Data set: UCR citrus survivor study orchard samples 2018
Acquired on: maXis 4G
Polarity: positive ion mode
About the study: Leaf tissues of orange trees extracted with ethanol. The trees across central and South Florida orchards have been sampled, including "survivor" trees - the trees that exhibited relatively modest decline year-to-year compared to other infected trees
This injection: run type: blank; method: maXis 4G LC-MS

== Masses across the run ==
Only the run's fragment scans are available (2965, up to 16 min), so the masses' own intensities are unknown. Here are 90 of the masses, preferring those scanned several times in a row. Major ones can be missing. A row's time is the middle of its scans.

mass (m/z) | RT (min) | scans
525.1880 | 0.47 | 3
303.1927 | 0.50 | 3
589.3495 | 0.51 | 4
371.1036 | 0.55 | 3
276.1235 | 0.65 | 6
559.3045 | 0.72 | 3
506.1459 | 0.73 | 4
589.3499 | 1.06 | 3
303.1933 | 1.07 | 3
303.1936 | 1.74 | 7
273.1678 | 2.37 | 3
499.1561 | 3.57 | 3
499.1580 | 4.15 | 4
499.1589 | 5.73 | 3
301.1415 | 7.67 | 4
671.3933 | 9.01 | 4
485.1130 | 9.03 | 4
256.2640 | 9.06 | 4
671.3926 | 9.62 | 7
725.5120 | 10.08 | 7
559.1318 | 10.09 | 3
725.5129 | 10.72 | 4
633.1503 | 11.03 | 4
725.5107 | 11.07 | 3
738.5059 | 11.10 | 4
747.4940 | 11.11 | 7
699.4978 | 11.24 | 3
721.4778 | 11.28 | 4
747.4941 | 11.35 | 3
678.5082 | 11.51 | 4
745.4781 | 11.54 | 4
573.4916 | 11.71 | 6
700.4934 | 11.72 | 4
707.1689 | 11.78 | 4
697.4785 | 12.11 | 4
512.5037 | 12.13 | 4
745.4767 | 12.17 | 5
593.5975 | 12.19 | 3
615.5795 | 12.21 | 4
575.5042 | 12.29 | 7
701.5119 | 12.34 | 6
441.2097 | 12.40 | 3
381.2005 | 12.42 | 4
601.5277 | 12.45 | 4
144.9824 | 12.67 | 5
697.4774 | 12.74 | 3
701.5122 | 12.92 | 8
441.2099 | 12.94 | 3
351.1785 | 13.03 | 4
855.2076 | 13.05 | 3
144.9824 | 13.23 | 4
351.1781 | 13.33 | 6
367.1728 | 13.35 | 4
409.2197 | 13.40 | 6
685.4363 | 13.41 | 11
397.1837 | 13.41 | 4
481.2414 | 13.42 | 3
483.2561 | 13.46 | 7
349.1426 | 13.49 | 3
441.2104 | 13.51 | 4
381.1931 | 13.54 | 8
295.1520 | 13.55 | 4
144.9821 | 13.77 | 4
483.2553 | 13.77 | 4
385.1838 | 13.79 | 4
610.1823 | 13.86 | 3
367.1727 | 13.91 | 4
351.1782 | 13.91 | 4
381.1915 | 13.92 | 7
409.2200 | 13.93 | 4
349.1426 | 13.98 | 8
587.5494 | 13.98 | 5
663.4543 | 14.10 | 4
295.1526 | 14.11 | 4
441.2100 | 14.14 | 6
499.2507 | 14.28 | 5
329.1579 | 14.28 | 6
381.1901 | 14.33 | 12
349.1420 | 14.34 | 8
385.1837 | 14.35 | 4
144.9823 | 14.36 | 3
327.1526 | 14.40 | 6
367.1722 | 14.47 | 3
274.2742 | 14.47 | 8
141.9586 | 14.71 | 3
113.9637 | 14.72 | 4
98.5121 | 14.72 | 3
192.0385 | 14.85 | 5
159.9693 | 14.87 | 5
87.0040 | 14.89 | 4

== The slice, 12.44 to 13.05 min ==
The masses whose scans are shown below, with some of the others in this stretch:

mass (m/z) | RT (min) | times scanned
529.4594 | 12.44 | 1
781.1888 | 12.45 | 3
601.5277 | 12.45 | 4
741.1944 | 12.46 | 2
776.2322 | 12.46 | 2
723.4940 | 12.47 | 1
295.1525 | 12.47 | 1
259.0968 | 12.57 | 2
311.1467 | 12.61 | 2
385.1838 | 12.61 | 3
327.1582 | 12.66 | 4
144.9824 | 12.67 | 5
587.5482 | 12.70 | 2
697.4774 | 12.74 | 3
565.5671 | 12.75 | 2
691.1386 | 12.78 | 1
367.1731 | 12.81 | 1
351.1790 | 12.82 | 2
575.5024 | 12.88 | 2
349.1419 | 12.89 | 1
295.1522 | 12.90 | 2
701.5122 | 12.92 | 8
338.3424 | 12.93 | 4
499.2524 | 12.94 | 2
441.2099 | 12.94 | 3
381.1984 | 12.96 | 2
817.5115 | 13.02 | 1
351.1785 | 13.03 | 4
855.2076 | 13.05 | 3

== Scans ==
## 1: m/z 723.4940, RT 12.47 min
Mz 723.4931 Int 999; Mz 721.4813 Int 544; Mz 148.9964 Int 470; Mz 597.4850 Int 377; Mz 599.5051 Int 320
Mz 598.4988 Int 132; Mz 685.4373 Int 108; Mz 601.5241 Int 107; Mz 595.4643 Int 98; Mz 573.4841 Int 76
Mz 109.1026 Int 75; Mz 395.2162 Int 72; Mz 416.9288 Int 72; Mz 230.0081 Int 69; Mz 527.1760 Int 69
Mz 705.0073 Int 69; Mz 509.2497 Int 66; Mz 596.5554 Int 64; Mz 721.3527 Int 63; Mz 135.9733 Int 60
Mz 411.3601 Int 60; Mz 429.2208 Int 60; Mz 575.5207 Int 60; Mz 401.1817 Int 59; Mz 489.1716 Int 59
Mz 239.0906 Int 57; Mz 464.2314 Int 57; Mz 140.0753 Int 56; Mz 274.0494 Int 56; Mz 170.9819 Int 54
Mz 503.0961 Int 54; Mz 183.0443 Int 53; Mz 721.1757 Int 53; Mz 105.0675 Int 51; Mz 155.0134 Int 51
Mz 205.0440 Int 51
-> Ion formula probably C39H73NaO8P+. Another ion of the same compound would help confirm this.

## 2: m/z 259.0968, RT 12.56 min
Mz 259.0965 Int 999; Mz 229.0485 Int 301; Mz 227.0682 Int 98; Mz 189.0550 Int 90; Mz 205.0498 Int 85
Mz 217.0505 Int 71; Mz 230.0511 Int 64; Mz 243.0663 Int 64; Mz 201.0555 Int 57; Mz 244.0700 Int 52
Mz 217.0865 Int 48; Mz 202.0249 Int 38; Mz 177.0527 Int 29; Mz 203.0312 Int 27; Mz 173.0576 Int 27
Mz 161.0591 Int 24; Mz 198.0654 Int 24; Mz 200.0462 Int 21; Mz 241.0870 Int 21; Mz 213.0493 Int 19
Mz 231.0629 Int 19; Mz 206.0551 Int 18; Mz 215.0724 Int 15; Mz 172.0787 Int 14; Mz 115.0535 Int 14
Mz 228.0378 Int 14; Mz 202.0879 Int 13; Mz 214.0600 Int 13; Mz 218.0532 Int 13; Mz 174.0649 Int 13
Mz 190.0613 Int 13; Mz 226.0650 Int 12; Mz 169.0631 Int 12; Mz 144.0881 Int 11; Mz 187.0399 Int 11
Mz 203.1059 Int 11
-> Ion C15H15O4+, likely [M+H]+ of C15H14O4; structure open. Class: Coumarins and derivatives.
Peak assignments:
  259.0965 C15H15O4+ precursor
  241.0870 C15H13O3+ (H2O lost)
  229.0485 C13H9O4+ (C2H6 lost)
  217.0865 C13H13O3+ (C2H2O lost)
  217.0505 C12H9O4+ (C3H6 lost)
  205.0498 C11H9O4+ (C4H6 lost)
  202.0249 C11H6O4+•
  201.0555 C12H9O3+ (C3H6O lost)
  189.0550 C11H9O3+ (C4H6O lost)
  161.0591 C10H9O2+ (C5H6O2 lost)
  115.0535 C9H7+ (C6H8O4 lost)
Structure candidates for C15H14O4 [M+H]+, most likely first:
  Xanthoxyletin, COc1c2c(cc3oc(=O)ccc13)OC(C)(C)C=C2: 0.24
  5-Methoxyseselin, COc1cc2c(c3oc(=O)ccc13)C=CC(C)(C)O2: 0.07
  something else: 0.69

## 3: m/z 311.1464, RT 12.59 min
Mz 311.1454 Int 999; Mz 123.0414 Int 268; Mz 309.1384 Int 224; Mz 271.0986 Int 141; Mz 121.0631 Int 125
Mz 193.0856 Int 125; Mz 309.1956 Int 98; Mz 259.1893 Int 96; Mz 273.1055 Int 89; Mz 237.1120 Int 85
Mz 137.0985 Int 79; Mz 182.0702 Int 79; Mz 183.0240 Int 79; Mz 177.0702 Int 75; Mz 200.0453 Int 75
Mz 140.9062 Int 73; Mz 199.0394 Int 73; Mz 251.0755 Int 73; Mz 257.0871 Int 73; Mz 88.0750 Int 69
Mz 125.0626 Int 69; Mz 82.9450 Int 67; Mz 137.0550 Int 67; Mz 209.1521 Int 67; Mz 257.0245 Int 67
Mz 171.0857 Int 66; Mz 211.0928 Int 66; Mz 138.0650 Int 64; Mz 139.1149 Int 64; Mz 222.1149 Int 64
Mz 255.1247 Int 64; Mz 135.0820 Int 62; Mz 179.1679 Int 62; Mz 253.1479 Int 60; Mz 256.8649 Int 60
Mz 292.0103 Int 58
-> Ion formula probably C14H24NaO6+. A better scan would help confirm this.

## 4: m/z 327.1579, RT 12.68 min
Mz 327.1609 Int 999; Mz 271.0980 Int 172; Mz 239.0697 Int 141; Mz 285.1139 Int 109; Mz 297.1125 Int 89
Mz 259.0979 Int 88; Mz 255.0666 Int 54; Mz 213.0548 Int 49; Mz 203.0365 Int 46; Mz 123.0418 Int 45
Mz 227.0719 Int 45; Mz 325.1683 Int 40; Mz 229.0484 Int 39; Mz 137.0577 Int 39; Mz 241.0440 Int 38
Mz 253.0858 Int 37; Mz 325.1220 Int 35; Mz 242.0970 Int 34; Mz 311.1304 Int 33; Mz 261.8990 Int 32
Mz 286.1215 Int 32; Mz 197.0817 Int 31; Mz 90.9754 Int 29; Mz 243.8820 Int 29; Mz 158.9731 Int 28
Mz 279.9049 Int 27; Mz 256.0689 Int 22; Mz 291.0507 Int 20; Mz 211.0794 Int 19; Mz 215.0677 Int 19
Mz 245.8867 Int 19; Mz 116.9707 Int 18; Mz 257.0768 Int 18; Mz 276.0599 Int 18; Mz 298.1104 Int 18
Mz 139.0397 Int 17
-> Ion formula C20H23O4+; adduct and structure open. A better scan would help confirm this.

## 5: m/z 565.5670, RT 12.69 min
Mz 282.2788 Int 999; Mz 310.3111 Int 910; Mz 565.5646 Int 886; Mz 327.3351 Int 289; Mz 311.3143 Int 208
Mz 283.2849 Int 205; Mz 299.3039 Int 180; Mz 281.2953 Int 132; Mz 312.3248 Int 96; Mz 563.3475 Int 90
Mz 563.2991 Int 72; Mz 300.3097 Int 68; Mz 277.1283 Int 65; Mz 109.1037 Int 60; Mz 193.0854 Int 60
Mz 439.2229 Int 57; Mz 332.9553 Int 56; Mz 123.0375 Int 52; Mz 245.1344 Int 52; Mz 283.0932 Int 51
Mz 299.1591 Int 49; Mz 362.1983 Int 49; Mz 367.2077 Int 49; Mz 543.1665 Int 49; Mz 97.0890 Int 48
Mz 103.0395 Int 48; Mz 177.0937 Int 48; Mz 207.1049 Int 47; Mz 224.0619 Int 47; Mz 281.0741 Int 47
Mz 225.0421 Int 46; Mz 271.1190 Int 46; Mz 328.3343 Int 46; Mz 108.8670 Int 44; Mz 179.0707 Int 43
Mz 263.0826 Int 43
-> [M+H]+ of C36H72N2O2; probably N-[2-(hexadecanoylamino)ethyl]octadecanamide, CCCCCCCCCCCCCCCCCC(=O)NCCNC(=O)CCCCCCCCCCCCCCC or a near isomer. Class: Fatty Acyls. A better scan would help confirm this.
Peak assignments:
  565.5646 C36H73N2O2+ precursor
  327.3351 C20H43N2O+
  312.3248 C20H42NO+
  310.3111 C20H40NO+
  299.3039 C18H39N2O+
  282.2788 C18H36NO+
  281.2953 C18H37N2+

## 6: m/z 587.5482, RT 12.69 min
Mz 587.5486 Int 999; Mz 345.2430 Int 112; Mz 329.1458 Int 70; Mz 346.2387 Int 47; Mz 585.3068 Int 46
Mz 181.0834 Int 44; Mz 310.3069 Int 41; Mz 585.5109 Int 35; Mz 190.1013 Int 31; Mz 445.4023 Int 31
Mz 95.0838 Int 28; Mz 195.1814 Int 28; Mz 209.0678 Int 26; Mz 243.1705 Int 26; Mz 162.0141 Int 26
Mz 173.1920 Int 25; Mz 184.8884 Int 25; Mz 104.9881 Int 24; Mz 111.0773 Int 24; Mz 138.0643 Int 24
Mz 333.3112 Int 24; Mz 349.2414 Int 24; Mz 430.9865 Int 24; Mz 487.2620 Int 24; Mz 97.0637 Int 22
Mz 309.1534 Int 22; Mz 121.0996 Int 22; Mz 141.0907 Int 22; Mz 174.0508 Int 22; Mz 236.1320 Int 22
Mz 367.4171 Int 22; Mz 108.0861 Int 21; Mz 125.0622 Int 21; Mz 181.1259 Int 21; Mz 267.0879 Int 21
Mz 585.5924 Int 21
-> Elutes with scan 5, and together they fit one molecule, C36H72N2O2, as [M+H]+ there and [M+Na]+ here. The ion is then C36H72N2NaO2+.

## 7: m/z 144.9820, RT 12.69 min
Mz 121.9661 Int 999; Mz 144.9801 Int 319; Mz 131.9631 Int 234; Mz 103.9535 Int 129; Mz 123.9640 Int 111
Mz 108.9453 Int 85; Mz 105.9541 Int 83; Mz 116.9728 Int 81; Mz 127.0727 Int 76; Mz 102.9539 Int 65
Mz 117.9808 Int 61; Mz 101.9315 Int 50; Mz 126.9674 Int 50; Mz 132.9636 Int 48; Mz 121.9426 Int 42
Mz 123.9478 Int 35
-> Likely inorganic or metal-containing ion.

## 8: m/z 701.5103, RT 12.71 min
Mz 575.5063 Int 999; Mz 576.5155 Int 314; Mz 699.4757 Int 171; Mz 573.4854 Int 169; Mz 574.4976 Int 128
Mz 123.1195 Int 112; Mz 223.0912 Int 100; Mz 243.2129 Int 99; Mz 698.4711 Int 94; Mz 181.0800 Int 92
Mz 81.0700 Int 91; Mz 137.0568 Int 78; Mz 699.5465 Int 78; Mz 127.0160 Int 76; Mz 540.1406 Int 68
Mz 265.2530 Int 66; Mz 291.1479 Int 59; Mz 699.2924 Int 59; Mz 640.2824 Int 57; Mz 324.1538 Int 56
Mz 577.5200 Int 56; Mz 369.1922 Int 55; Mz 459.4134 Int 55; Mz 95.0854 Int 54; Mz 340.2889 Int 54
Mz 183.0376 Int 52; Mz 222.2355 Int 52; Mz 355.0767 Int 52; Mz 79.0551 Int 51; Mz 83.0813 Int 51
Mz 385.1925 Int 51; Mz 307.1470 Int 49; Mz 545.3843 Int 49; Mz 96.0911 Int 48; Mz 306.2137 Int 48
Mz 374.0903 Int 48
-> Ion formula probably C39H74O8P+. A better scan would help confirm this.

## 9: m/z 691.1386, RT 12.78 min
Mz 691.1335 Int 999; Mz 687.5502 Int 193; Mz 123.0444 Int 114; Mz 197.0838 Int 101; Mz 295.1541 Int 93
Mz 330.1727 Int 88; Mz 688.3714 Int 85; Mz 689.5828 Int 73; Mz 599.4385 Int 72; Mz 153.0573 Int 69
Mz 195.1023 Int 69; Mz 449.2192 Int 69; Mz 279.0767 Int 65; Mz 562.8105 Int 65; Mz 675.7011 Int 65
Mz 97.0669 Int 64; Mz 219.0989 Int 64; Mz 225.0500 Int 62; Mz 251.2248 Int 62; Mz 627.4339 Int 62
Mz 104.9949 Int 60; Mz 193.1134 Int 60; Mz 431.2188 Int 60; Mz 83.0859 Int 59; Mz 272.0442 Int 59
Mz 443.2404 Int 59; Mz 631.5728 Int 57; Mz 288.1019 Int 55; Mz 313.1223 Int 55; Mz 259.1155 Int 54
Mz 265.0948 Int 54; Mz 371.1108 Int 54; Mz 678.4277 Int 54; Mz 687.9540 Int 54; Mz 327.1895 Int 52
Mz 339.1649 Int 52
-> Low-mass fragments fit 123.0444 C7H7O2+, 83.0859 C6H11+.

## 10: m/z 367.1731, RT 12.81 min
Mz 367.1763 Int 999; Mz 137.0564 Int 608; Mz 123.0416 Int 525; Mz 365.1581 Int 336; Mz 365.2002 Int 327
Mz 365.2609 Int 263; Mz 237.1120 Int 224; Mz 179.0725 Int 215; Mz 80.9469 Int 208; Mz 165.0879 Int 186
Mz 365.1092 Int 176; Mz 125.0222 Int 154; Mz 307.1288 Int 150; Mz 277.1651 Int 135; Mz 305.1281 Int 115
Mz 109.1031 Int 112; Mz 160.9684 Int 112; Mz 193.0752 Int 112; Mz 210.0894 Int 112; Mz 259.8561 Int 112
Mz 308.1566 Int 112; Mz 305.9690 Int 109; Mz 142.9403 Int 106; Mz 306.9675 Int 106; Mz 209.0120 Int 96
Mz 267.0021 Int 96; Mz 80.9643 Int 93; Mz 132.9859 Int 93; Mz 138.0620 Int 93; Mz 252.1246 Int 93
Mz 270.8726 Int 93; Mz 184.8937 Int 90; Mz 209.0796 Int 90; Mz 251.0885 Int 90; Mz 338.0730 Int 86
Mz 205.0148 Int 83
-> Ion formula probably C19H27O7+. Possibly formed in the source. Some main peaks are unassigned, so the spectrum may be mixed.

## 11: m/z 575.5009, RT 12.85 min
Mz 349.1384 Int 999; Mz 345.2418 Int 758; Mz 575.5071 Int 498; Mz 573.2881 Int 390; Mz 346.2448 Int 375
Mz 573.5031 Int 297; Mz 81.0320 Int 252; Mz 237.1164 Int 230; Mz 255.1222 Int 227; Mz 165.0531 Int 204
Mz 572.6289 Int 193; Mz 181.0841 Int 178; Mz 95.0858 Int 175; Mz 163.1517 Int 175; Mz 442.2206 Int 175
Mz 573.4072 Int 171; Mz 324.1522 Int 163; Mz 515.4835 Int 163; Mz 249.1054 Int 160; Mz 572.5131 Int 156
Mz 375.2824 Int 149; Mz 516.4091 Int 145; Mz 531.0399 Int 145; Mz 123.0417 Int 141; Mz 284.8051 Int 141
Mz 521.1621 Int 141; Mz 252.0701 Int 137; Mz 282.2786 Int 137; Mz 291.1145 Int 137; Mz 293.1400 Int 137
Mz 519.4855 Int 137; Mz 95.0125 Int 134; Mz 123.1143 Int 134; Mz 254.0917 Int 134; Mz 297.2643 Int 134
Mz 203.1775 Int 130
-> Ion formula probably C37H67O4+. A better scan would help confirm this. Some main peaks are unassigned, so the spectrum may be mixed.

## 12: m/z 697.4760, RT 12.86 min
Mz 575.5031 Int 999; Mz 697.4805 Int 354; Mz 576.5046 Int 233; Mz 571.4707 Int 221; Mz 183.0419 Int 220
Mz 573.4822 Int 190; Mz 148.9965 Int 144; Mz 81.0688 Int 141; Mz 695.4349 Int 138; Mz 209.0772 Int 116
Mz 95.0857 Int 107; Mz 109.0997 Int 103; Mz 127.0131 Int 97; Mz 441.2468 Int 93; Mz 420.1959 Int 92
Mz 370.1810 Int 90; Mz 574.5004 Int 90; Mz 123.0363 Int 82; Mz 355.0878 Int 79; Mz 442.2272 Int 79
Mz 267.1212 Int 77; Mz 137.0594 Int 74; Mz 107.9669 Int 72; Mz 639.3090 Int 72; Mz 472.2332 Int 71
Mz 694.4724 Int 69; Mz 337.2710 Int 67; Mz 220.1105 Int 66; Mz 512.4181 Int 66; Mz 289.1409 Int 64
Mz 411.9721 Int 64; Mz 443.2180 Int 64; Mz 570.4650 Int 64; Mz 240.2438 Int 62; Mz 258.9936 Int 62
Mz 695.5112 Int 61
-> Ion formula probably C39H70O8P+. A better scan would help confirm this.
Peak assignments:
  697.4805 C39H70O8P+ precursor
  575.5031 C37H67O4+ (C2H3O4P lost)
  571.4707 C37H63O4+ (C2H7O4P lost)
  443.2180 C22H36O7P+
  289.1409 C10H26O7P+
  267.1212 C14H19O5+
  183.0419 C5H12O5P+
  137.0594 C8H9O2+
  95.0857 C7H11+
Structure candidates for C39H69O8P [M+H]+, most likely first:
  CCC=CCC=CCC=CCCCCCCCCCC(=O)OC(COC(=O)CCCCCCCC=CCCCC)COP(=O)(O)OCC: 0.08
  CCC=CCC=CCC=CCCCCCCCC(=O)OC(COC(=O)CCCCCCCC=CCCCCCC)COP(=O)(O)OCC: 0.07
  CCC=CCC=CCC=CCC=CCCCCC(=O)OC(COC(=O)CCCCCCCCCCCCCCC)COP(=O)(O)OCC: 0.04
  CCC=CCC=CCC=CCCCCCC(=O)OC(COC(=O)CCCCCCCC=CCCCCCCCC)COP(=O)(O)OCC: 0.03
  CCC=CCC=CCC=CCC=CCCCCCCCCC(=O)OC(COC(=O)CCCCCCCCCCC)COP(=O)(O)OCC: 0.03
  something else: 0.75

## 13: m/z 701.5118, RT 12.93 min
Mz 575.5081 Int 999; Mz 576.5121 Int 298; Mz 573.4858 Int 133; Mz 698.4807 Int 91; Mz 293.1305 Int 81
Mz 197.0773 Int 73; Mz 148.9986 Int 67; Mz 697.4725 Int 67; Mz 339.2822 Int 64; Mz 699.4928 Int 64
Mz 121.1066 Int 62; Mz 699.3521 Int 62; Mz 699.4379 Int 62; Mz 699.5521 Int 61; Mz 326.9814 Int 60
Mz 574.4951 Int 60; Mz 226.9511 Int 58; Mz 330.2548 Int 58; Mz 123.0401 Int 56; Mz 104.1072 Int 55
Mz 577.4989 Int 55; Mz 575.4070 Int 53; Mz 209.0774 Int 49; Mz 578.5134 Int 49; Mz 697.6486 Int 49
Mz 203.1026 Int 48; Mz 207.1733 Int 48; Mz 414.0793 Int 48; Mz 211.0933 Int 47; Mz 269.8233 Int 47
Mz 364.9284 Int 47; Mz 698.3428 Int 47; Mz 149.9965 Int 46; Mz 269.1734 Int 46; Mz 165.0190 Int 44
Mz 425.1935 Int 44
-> Ion C39H74O8P+, likely [M+H]+ of C39H73O8P; structure open.

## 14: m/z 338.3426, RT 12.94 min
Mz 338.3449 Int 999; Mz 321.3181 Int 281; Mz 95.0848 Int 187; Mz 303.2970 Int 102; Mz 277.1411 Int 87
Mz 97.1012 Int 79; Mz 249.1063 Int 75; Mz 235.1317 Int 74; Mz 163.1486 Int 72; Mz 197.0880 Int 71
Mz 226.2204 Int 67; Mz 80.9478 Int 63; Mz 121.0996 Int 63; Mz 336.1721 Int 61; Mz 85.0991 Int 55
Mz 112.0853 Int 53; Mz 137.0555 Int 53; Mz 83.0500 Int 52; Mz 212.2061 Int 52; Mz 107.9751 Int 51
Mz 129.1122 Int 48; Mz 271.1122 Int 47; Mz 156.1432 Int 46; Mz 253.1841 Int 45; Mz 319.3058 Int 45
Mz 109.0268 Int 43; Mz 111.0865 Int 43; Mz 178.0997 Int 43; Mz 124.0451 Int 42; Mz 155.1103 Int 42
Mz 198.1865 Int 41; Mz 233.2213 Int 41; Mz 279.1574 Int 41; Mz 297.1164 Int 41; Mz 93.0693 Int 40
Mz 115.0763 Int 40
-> Low-mass fragments fit 97.1012 C7H13+, 95.0848 C7H11+, 93.0693 C7H9+.

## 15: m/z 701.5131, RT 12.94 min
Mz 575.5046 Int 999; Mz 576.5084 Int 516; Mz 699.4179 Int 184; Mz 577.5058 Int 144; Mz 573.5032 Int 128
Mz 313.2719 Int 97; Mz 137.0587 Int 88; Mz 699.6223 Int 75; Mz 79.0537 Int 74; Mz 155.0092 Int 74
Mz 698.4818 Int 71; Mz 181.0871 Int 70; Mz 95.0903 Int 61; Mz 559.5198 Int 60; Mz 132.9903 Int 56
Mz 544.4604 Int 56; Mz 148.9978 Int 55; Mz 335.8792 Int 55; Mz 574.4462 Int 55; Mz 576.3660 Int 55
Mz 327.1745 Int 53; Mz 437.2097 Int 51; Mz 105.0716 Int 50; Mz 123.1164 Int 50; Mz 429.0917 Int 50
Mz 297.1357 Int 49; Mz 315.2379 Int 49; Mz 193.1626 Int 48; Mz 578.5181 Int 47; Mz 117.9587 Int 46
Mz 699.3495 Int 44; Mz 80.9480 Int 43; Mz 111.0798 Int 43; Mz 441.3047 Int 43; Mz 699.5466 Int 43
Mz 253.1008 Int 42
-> [M+H]+ of C39H73O8P; probably 1-palmitoyl-2-linoleoyl-glycero-3-phosphoethanol, CCCCCC=CCC=CCCCCCCCC(=O)OC(COC(=O)CCCCCCCCCCCCCCC)COP(=O)(O)OCC or a near isomer. Class: Glycerophospholipids.
Peak assignments:
  576.5084 C37H68O4+•
  575.5046 C37H67O4+ (C2H7O4P lost)
  573.5032 C34H70O4P+ (C5H4O4 lost)
  313.2719 C19H37O3+
  137.0587 C8H9O2+
  123.1164 C9H15+
  111.0798 C7H11O+
  79.0537 C6H7+
Structure candidates for C39H73O8P [M+H]+, most likely first:
  1-palmitoyl-2-linoleoyl-glycero-3-phosphoethanol, CCCCCC=CCC=CCCCCCCCC(=O)OC(COC(=O)CCCCCCCCCCCCCCC)COP(=O)(O)OCC: 0.21
  CCCCCC=CCC=CCCCCCCCC(=O)OCC(COP(=O)(O)OCC)OC(=O)CCCCCCCCCCCCCCC: 0.06
  CCCCC=CCC=CCCCCCCCC(=O)OC(COC(=O)CCCCCCCCCCCCCCCC)COP(=O)(O)OCC: 0.04
  CCCCCC=CCC=CCCCCCCCCCCCC(=O)OC(COC(=O)CCCCCCCCCCC)COP(=O)(O)OCC: 0.04
  CCCCCCCC=CCCCCCCCC(=O)OCC(COP(=O)(O)OCC)OC(=O)CCCCCCCC=CCCCCCCC: 0.04
  something else: 0.61

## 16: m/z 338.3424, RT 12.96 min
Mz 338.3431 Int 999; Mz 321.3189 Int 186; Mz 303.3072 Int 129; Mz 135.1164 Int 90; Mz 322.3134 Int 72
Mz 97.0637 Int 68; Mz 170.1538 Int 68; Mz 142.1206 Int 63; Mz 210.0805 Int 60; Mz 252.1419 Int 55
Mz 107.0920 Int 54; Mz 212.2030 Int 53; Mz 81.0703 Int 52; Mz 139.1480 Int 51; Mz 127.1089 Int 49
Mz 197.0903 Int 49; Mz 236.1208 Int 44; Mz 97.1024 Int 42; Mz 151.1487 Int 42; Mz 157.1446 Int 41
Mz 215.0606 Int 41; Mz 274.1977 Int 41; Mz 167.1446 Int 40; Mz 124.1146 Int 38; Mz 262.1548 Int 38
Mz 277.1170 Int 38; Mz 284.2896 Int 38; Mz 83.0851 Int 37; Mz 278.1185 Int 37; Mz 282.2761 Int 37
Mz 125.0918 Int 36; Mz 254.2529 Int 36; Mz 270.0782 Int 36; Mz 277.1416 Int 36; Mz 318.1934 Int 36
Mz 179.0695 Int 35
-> Ion formula probably C22H44NO+.

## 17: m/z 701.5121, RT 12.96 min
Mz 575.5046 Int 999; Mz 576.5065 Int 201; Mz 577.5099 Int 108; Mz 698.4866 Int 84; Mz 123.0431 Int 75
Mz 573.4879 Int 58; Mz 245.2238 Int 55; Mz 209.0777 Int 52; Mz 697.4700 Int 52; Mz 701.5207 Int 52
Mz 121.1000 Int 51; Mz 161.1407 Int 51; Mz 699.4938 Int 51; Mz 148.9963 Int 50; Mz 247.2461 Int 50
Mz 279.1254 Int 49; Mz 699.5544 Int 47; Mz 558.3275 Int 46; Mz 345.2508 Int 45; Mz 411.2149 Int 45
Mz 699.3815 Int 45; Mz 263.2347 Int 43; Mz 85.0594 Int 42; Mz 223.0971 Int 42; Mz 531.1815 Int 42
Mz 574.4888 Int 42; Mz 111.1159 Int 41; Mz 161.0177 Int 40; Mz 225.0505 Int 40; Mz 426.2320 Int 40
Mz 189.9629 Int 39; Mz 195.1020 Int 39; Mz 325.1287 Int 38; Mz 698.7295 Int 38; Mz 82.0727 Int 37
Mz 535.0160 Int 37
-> [M+H]+ of C39H73O8P; probably 1-palmitoyl-2-linoleoyl-glycero-3-phosphoethanol, CCCCCC=CCC=CCCCCCCCC(=O)OC(COC(=O)CCCCCCCCCCCCCCC)COP(=O)(O)OCC or a near isomer. Class: Glycerophospholipids.
Peak assignments:
  575.5046 C37H67O4+ (C2H7O4P lost)
  573.4879 C37H65O4+
  411.2149 C18H36O8P+
  223.0971 C12H15O4+
  123.0431 C7H7O2+
  111.1159 C8H15+
Structure candidates for C39H73O8P [M+H]+, most likely first:
  1-palmitoyl-2-linoleoyl-glycero-3-phosphoethanol, CCCCCC=CCC=CCCCCCCCC(=O)OC(COC(=O)CCCCCCCCCCCCCCC)COP(=O)(O)OCC: 0.15
  CCCCCC=CCCCCCCCC(=O)OCC(COP(=O)(O)OCC)OC(=O)CCCCCCCC=CCCCCCCCCC: 0.06
  CCCCC=CCCCCCCCC(=O)OCC(COP(=O)(O)OCC)OC(=O)CCCCCCCCCC=CCCCCCCCC: 0.06
  CCCC=CCCCCCCCC(=O)OCC(COP(=O)(O)OCC)OC(=O)CCCCCCCCCC=CCCCCCCCCC: 0.05
  CCCCCCCC=CCCCCCCCC(=O)OCC(COP(=O)(O)OCC)OC(=O)CCCCCCCC=CCCCCCCC: 0.05
  something else: 0.63

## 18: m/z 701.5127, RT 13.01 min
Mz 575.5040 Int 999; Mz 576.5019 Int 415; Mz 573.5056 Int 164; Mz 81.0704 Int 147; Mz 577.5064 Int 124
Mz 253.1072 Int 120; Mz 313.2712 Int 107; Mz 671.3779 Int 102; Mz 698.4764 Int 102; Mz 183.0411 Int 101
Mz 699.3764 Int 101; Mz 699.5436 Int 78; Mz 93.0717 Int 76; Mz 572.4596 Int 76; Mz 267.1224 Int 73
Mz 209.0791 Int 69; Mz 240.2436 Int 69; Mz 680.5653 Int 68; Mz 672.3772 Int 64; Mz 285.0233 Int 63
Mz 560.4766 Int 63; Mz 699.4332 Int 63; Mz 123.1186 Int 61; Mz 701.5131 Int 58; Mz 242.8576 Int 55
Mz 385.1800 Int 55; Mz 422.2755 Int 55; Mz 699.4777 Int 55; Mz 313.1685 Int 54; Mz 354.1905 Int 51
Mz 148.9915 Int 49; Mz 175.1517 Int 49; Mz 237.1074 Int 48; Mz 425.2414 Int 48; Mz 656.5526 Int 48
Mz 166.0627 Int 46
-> [M+H]+ of C39H73O8P; probably 1-palmitoyl-2-linoleoyl-glycero-3-phosphoethanol, CCCCCC=CCC=CCCCCCCCC(=O)OC(COC(=O)CCCCCCCCCCCCCCC)COP(=O)(O)OCC or a near isomer. Class: Glycerophospholipids.
Peak assignments:
  701.5131 C39H74O8P+ precursor
  575.5040 C37H67O4+ (C2H7O4P lost)
  267.1224 C14H19O5+
  253.1072 C13H17O5+
  183.0411 C5H12O5P+
  81.0704 C6H9+
Structure candidates for C39H73O8P [M+H]+, most likely first:
  1-palmitoyl-2-linoleoyl-glycero-3-phosphoethanol, CCCCCC=CCC=CCCCCCCCC(=O)OC(COC(=O)CCCCCCCCCCCCCCC)COP(=O)(O)OCC: 0.21
  CCCCCC=CCC=CCCCCCCCC(=O)OCC(COP(=O)(O)OCC)OC(=O)CCCCCCCCCCCCCCC: 0.06
  CCCCCCCC=CCCCCCCCC(=O)OCC(COP(=O)(O)OCC)OC(=O)CCCCCCCC=CCCCCCCC: 0.05
  CCCCC=CCC=CCCCCCCCC(=O)OC(COC(=O)CCCCCCCCCCCCCCCC)COP(=O)(O)OCC: 0.03
  something else: 0.65

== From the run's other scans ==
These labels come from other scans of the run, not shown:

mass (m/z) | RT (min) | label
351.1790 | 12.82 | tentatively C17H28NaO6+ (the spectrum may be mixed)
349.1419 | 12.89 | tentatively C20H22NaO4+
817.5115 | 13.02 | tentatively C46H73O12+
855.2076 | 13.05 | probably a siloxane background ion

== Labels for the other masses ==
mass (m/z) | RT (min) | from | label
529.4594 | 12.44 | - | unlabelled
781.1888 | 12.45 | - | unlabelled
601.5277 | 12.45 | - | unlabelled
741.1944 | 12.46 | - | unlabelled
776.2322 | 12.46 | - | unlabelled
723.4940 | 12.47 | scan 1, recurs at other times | tentatively C39H73NaO8P+ (perhaps background, or a peak's tail)
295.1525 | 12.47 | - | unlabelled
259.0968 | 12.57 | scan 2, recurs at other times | probably C15H14O4 [M+H]+ (perhaps background, or a peak's tail)
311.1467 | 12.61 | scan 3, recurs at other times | tentatively C14H24NaO6+ (perhaps background, or a peak's tail)
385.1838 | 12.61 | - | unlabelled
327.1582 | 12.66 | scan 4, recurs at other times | probably C20H23O4+ (perhaps background, or a peak's tail)
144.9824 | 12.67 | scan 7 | probably an inorganic or metal-containing ion
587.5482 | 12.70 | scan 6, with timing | probably [M+Na]+ of the molecule that gives 565.5671 (likely N-[2-(hexadecanoylamino)ethyl]octadecanamide or an isomer), usually a lab contaminant
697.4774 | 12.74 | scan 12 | tentatively C39H70O8P+
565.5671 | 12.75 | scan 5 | likely N-[2-(hexadecanoylamino)ethyl]octadecanamide or an isomer, C36H72N2O2 [M+H]+, usually a lab contaminant
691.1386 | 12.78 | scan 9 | unlabelled
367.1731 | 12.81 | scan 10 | tentatively C19H27O7+ (the spectrum may be mixed)
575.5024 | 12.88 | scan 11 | tentatively C37H67O4+ (the spectrum may be mixed)
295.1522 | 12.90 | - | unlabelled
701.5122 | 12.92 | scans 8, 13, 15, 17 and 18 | likely 1-palmitoyl-2-linoleoyl-glycero-3-phosphoethanol or an isomer, C39H73O8P [M+H]+
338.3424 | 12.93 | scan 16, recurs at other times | tentatively C22H44NO+ (perhaps background, or a peak's tail)
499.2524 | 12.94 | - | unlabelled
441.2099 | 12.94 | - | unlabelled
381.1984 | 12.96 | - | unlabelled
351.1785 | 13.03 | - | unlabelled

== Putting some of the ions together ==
- At 12.75 min, 2 masses probably come from one molecule, likely N-[2-(hexadecanoylamino)ethyl]octadecanamide or an isomer (C36H72N2O2), usually a lab contaminant: 565.5671 [M+H]+ and 587.5482 [M+Na]+.